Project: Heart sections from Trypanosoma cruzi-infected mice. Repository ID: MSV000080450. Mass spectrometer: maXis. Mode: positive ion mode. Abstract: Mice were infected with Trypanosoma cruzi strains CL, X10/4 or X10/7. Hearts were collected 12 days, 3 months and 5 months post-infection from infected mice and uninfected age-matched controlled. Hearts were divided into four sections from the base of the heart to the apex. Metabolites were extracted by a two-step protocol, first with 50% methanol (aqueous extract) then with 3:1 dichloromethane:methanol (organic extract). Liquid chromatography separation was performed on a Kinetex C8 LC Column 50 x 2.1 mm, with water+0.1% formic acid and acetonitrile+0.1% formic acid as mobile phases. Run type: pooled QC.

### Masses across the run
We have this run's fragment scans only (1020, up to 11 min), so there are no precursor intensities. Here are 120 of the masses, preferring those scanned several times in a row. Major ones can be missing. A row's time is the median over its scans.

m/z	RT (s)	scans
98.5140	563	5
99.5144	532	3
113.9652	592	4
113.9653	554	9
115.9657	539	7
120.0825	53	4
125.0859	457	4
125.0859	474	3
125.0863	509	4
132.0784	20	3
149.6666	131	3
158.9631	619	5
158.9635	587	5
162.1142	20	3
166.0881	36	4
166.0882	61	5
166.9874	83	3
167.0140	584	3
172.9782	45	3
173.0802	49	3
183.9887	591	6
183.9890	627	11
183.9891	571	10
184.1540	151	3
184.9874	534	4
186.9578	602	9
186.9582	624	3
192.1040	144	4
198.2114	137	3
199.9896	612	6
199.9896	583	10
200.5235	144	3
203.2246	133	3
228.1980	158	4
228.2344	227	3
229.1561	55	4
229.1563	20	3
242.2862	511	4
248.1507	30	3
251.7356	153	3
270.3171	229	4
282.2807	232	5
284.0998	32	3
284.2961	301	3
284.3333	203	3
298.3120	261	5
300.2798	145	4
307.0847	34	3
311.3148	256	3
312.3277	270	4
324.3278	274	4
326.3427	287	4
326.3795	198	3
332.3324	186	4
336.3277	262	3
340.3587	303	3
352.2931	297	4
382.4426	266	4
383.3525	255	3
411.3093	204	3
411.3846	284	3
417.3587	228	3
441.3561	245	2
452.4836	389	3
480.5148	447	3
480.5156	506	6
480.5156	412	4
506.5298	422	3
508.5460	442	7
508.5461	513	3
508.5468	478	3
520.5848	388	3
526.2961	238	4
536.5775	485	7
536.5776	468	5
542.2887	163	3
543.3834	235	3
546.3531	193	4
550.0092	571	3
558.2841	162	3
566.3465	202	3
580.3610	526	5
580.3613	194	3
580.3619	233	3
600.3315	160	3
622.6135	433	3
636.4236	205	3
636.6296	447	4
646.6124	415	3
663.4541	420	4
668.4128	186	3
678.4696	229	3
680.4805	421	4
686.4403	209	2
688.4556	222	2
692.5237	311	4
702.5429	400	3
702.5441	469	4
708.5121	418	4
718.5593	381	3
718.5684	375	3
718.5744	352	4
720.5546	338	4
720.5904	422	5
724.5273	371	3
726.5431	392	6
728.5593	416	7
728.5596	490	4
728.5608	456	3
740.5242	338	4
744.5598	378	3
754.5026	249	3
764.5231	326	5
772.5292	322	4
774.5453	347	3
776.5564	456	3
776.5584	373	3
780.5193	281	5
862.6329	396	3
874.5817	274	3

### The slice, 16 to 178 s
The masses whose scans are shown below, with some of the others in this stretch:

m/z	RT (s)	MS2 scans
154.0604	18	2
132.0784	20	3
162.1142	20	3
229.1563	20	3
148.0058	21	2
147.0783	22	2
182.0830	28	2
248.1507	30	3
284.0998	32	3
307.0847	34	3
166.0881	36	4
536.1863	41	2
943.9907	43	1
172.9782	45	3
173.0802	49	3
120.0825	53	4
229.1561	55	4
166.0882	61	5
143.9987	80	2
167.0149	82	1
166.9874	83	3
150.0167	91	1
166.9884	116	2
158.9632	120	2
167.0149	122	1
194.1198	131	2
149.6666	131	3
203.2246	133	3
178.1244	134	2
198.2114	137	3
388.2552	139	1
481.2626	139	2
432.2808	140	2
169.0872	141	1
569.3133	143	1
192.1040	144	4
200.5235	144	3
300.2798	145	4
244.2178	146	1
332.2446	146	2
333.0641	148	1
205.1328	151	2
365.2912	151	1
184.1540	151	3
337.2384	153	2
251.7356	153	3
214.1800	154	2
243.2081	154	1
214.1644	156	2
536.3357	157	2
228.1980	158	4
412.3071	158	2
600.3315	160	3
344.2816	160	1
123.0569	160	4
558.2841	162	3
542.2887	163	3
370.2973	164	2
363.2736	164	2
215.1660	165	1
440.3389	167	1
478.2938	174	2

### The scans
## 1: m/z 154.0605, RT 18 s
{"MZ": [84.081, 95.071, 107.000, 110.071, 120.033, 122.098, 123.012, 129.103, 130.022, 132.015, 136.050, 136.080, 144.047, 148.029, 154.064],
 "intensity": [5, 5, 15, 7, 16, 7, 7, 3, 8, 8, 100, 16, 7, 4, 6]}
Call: Composition C6H8N3O2+; not identified further. A better scan would help confirm this.

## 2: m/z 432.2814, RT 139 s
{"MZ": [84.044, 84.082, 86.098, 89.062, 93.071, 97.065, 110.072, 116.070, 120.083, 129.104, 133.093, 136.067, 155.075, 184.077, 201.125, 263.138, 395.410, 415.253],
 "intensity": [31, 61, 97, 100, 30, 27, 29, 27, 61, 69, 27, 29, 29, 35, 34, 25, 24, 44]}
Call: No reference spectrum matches. Formula: undetermined. By mass alone: 89.062 C4H9O2+, 86.098 C5H12N+, 84.082 C5H10N+.

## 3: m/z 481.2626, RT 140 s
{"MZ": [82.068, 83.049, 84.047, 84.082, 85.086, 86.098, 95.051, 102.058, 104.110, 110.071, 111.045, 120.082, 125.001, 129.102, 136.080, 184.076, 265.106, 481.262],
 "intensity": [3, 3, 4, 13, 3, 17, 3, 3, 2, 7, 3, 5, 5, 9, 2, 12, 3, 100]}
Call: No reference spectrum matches. Formula: undetermined. By mass alone: 104.110 C5H14NO+, 102.058 C4H8NO2+, 86.098 C5H12N+, 84.082 C5H10N+, 84.047 C4H6NO+, 82.068 C5H8N+.

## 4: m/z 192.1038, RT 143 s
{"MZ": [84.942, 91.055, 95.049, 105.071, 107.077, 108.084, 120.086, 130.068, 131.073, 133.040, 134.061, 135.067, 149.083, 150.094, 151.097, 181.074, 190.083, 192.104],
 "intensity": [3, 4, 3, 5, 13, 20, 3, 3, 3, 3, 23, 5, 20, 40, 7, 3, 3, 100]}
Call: Composition C11H14NO2+; not identified further. A better scan would help confirm this. (p = 0.98).
Peaks:
  192.104 = C11H14NO2+ (precursor)
  150.094 = C9H12NO+ (loss of C2H2O)
  134.061 = C8H8NO+ (loss of C3H6O)
  130.068 = C9H8N+ (loss of C2H6O2)
  108.084 = C7H10N+ (loss of C4H4O2)
  105.071 = C8H9+ (loss of C3H5NO2)
  95.049 = C6H7O+ (loss of C5H7NO)
  91.055 = C7H7+

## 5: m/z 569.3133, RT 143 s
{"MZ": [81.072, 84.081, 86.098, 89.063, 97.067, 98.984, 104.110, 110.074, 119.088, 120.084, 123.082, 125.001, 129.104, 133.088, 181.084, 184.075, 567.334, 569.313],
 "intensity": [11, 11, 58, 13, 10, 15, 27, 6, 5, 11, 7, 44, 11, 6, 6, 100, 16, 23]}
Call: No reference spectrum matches. Formula: undetermined. By mass alone: 104.110 C5H14NO+, 89.063 C4H9O2+, 86.098 C5H12N+, 84.081 C5H10N+, 81.072 C6H9+.

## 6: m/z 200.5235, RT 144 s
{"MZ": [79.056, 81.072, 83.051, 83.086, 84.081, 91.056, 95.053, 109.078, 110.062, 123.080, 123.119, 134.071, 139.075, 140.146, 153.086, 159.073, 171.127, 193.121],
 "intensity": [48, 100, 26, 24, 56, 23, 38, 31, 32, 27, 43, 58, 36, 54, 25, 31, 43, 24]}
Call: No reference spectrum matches. Formula: undetermined.

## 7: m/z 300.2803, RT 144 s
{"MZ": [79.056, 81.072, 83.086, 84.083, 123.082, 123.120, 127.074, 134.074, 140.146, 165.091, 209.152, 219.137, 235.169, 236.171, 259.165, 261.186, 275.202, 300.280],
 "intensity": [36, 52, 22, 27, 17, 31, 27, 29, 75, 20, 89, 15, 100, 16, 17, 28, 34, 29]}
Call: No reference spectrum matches. Formula: undetermined. By mass alone: 84.083 C5H10N+, 83.086 C6H11+, 81.072 C6H9+, 79.056 C6H7+.

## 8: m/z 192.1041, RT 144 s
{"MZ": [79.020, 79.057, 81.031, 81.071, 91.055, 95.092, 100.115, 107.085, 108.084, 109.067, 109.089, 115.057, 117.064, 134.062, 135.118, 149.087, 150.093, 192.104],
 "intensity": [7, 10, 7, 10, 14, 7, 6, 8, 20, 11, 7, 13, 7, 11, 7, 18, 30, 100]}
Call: Ion formula probably C11H14NO2+. A better scan would help confirm this. (p = 0.90).
Peaks:
  192.104 = C11H14NO2+ (precursor)
  150.093 = C9H12NO+ (loss of C2H2O)
  134.062 = C8H8NO+ (loss of C3H6O)
  115.057 = C9H7+ (loss of C2H7NO2)
  109.067 = C7H9O+ (loss of C4H5NO)
  108.084 = C7H10N+ (loss of C4H4O2)
  107.085 = C8H11+ (loss of C3H3NO2)
  91.055 = C7H7+
  81.071 = C6H9+
  79.020 = C5H3O+

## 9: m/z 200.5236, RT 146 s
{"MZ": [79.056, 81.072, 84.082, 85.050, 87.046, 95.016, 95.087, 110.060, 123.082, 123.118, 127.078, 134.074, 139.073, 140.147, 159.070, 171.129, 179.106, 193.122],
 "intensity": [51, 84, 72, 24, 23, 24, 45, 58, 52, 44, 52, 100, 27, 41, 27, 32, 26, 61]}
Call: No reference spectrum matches. Formula: undetermined.

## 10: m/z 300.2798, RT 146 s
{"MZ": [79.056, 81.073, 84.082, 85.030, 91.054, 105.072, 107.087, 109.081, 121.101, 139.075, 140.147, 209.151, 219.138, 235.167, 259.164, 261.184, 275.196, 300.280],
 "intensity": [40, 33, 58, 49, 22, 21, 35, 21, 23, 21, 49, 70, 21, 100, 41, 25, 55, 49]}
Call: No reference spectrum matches. Formula: undetermined. By mass alone: 84.082 C5H10N+, 79.056 C6H7+.

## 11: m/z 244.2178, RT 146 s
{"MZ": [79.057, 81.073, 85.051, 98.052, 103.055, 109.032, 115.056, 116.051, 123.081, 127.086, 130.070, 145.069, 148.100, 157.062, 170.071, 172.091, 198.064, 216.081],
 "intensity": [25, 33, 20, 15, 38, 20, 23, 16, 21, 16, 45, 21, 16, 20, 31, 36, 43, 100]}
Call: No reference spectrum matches. Formula: undetermined.

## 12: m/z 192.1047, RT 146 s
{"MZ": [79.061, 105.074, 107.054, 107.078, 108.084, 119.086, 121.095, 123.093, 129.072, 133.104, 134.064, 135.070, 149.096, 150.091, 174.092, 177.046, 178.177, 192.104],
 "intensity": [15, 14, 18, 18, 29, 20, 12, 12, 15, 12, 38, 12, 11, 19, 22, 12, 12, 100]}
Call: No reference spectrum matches. Formula: undetermined. By mass alone: 108.084 C7H10N+.

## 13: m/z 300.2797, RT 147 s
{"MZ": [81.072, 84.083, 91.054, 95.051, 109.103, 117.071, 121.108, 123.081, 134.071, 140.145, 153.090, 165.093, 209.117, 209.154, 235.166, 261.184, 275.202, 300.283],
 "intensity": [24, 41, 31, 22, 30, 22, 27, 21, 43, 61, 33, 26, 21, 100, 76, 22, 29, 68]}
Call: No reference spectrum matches. Formula: undetermined. By mass alone: 84.083 C5H10N+, 81.072 C6H9+.

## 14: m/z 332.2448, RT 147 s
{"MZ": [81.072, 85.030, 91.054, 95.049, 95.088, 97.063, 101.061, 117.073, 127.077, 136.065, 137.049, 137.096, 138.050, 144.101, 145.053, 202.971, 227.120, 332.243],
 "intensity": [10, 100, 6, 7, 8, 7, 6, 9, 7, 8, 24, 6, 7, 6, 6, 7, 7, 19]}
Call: C17H34NO5+; most likely C17H33NO5 as [M+H]+. No structure assigned. (p = 0.71).
Peaks:
  145.053 = C6H9O4+
  137.096 = C9H13O+
  127.077 = C7H11O2+
  117.073 = C9H9+
  101.061 = C5H9O2+
  95.088 = C7H11+
  95.049 = C6H7O+
  91.054 = C7H7+
  85.030 = C4H5O2+
  81.072 = C6H9+

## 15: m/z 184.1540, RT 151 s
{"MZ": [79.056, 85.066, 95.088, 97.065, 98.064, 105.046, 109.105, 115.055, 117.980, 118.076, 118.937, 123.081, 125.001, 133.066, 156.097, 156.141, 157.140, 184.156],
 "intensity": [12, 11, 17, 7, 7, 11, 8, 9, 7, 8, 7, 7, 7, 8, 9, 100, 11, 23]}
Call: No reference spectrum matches. Formula: undetermined.

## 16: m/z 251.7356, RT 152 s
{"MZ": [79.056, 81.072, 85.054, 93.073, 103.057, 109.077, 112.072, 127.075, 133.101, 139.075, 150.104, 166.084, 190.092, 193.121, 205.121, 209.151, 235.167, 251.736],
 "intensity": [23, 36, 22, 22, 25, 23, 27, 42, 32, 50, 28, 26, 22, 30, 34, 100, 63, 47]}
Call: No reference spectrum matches. Formula: undetermined.

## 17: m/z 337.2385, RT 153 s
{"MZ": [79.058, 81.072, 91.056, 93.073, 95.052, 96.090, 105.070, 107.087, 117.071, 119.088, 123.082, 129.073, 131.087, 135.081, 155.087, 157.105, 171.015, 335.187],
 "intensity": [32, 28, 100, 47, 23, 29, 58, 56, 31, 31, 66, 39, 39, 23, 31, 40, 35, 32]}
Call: C20H33O4+; most likely C20H32O4 as [M+H]+. No structure assigned. (p = 0.84).
Peaks:
  157.105 = C12H13+
  155.087 = C12H11+
  135.081 = C9H11O+
  131.087 = C10H11+
  129.073 = C10H9+
  123.082 = C8H11O+
  119.088 = C9H11+
  117.071 = C9H9+
  107.087 = C8H11+
  105.070 = C8H9+
  95.052 = C6H7O+
  91.056 = C7H7+
  81.072 = C6H9+

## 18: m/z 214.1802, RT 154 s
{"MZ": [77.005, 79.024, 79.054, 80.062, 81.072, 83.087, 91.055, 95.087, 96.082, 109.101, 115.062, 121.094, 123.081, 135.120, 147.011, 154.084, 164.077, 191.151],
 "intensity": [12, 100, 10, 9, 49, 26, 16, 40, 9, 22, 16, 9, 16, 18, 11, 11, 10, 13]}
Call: Ion formula probably C12H24NO2+. (p = 0.86).
Peaks:
  135.120 = C10H15+
  109.101 = C8H13+
  96.082 = C6H10N+
  95.087 = C7H11+
  91.055 = C7H7+
  83.087 = C6H11+
  81.072 = C6H9+
  79.054 = C6H7+

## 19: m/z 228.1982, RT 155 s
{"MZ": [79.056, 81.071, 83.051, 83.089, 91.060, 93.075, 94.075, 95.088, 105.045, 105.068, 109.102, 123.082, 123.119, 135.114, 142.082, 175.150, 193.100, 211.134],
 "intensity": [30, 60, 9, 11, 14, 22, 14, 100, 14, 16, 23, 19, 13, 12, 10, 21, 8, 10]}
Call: Ion formula probably C13H26NO2+. (p = 0.82).
Peaks:
  175.150 = C13H19+ (loss of 2 H2O + NH3)
  123.119 = C9H15+
  123.082 = C8H11O+
  109.102 = C8H13+
  95.088 = C7H11+
  83.051 = C5H7O+
  81.071 = C6H9+
  79.056 = C6H7+

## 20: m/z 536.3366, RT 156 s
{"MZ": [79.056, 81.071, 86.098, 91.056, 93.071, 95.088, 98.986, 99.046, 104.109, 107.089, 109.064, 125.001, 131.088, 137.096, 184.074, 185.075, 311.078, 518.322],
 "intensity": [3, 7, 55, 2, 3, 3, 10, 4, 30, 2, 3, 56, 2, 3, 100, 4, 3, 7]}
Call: C26H51NO8P+; most likely C26H50NO8P as [M+H]+. No structure assigned. (p = 0.97).
Peaks:
  184.074 = C5H15NO4P+
  104.109 = C5H14NO+
  98.986 = H4O4P+
  86.098 = C5H12N+
  81.071 = C6H9+

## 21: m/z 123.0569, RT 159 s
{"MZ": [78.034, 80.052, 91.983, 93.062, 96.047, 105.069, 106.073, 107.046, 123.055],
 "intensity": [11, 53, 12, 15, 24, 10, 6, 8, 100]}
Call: Likely Nicotinamide, NC(=O)c1cccnc1 (C6H6N2O, [M+H]+). A better scan would help confirm this. (p = 0.81).
Peaks:
  123.055 = C6H7N2O+ (precursor)
  96.047 = C5H6NO+ (loss of HCN)
  80.052 = C5H6N+ (loss of HNCO)
  78.034 = C5H4N+ (loss of CH3NO)
Structure candidates for C6H6N2O [M+H]+, most likely first:
  81% Nicotinamide, NC(=O)c1cccnc1
  5% Isonicotinamide, NC(=O)c1ccncc1
  14% something else

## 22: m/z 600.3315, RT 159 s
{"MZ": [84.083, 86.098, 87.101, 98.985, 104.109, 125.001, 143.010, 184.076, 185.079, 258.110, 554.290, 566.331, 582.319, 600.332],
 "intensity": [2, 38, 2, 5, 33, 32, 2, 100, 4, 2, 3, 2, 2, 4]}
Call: C30H51NO9P+; most likely C30H50NO9P as [M+H]+. No structure assigned. (p = 0.71).
Peaks:
  600.332 = C30H51NO9P+ (precursor)
  184.076 = C5H15NO4P+
  104.109 = C5H14NO+
  98.985 = H4O4P+
  86.098 = C5H12N+

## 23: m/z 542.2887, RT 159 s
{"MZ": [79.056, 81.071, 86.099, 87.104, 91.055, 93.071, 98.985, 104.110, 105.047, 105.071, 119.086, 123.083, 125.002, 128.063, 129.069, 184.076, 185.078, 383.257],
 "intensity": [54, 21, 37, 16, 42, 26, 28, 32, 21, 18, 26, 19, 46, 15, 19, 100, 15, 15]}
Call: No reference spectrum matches. Formula: undetermined. By mass alone: 104.110 C5H14NO+, 86.099 C5H12N+.

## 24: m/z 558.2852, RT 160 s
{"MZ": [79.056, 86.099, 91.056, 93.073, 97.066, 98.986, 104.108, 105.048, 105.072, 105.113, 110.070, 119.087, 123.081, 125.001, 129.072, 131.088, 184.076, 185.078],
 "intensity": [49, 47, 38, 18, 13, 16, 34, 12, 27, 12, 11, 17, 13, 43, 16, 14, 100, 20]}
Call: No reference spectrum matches. Formula: undetermined. By mass alone: 104.108 C5H14NO+, 93.073 C7H9+, 86.099 C5H12N+.

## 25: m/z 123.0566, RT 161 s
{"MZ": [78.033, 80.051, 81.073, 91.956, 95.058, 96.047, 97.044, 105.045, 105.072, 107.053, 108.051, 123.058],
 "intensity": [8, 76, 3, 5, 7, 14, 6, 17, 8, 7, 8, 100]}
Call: Likely Nicotinamide, NC(=O)c1cccnc1 (C6H6N2O, [M+H]+). (p = 0.80). Class: Pyridines and derivatives. A better scan would help confirm this.
Peaks:
  123.058 = C6H7N2O+ (precursor)
  105.045 = C6H5N2+ (loss of H2O)
  96.047 = C5H6NO+ (loss of HCN)
  80.051 = C5H6N+ (loss of HNCO)
  78.033 = C5H4N+ (loss of CH3NO)
Structure candidates for C6H6N2O [M+H]+, most likely first:
  80% Nicotinamide, NC(=O)c1cccnc1
  20% something else

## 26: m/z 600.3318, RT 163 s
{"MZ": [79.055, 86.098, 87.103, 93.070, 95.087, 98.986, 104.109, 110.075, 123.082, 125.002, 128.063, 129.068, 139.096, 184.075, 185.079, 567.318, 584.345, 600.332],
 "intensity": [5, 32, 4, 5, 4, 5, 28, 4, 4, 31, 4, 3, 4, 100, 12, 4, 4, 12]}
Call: Composition C30H51NO9P+; not identified further. (p = 0.94). Class: Glycerophospholipids.
Peaks:
  600.332 = C30H51NO9P+ (precursor)
  184.075 = C5H15NO4P+
  123.082 = C8H11O+
  104.109 = C5H14NO+
  98.986 = H4O4P+
  93.070 = C7H9+
  86.098 = C5H12N+
  79.055 = C6H7+

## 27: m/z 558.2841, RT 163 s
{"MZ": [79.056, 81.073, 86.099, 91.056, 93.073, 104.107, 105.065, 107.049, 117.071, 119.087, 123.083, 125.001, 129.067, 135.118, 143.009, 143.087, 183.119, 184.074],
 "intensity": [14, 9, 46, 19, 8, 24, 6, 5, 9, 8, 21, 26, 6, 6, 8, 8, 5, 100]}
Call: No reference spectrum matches. Formula: undetermined. By mass alone: 104.107 C5H14NO+, 93.073 C7H9+, 86.099 C5H12N+, 79.056 C6H7+.

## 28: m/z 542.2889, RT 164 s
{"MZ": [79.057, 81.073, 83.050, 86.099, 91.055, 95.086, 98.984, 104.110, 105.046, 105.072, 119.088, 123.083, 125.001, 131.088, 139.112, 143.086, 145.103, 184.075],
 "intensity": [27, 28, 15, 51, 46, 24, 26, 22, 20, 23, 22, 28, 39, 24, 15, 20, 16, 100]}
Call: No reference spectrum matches. Formula: undetermined. By mass alone: 104.110 C5H14NO+, 86.099 C5H12N+, 81.073 C6H9+, 79.057 C6H7+.

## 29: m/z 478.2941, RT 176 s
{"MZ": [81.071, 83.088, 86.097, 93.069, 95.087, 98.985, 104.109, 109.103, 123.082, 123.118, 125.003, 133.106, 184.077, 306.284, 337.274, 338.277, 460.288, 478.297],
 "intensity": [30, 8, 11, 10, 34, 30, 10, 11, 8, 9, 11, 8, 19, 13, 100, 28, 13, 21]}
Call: Ion formula probably C23H45NO7P+. (p = 0.83).
Peaks:
  478.297 = C23H45NO7P+ (precursor)
  460.288 = C23H43NO6P+ (loss of H2O)
  337.274 = C21H37O3+
  306.284 = C20H36NO+
  123.118 = C9H15+
  123.082 = C8H11O+
  109.103 = C8H13+
  104.109 = C5H14NO+
  98.985 = H4O4P+
  95.087 = C7H11+
  93.069 = C7H9+
  86.097 = C5H12N+
  83.088 = C6H11+
  81.071 = C6H9+

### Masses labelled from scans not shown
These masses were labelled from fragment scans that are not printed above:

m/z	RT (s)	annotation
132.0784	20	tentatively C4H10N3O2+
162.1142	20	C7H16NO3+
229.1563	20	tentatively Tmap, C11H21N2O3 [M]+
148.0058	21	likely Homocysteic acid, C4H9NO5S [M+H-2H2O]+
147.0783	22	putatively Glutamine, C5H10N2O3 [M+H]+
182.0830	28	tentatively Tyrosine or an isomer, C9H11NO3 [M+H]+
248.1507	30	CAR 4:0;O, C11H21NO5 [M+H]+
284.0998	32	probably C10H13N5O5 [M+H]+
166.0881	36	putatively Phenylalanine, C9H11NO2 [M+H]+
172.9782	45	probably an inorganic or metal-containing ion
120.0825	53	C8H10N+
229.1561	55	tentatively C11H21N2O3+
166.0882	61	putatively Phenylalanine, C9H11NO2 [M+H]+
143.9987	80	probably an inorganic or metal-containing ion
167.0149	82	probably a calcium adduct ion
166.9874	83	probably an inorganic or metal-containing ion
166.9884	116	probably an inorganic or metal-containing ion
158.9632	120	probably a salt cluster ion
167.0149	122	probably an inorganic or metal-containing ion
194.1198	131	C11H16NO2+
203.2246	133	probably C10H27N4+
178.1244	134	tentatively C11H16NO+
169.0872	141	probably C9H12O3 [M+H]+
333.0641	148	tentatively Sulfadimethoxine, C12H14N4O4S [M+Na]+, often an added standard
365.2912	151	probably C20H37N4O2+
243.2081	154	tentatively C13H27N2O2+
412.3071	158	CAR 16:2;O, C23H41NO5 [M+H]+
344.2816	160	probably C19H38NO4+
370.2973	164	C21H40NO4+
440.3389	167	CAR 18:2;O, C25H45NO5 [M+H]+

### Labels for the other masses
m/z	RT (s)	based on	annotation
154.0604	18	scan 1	probably C6H8N3O2+
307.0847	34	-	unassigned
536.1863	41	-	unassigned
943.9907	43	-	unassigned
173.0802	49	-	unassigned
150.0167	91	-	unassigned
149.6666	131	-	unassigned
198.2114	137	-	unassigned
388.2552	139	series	probably an ethoxylated polymer, one of a series 44.026 Da apart in neutral mass
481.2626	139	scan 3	unassigned
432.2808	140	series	probably an ethoxylated polymer, one of a series 44.026 Da apart in neutral mass
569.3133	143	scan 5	unassigned
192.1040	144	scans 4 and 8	probably C11H14NO2+
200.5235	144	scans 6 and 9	unassigned
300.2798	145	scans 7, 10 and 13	unassigned
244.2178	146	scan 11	unassigned
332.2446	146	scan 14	probably C17H33NO5 [M+H]+
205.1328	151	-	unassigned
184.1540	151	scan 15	unassigned
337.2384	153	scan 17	probably C20H32O4 [M+H]+
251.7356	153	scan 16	unassigned
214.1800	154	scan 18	tentatively C12H24NO2+
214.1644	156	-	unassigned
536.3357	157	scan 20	probably C26H50NO8P [M+H]+
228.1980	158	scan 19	tentatively C13H26NO2+
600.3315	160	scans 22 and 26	probably C30H50NO9P [M+H]+
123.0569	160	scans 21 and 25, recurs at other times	likely Nicotinamide, C6H6N2O [M+H]+ (perhaps background, or a peak's tail)
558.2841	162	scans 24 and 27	unassigned
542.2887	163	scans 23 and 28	unassigned
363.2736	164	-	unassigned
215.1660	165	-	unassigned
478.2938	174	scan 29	tentatively C23H45NO7P+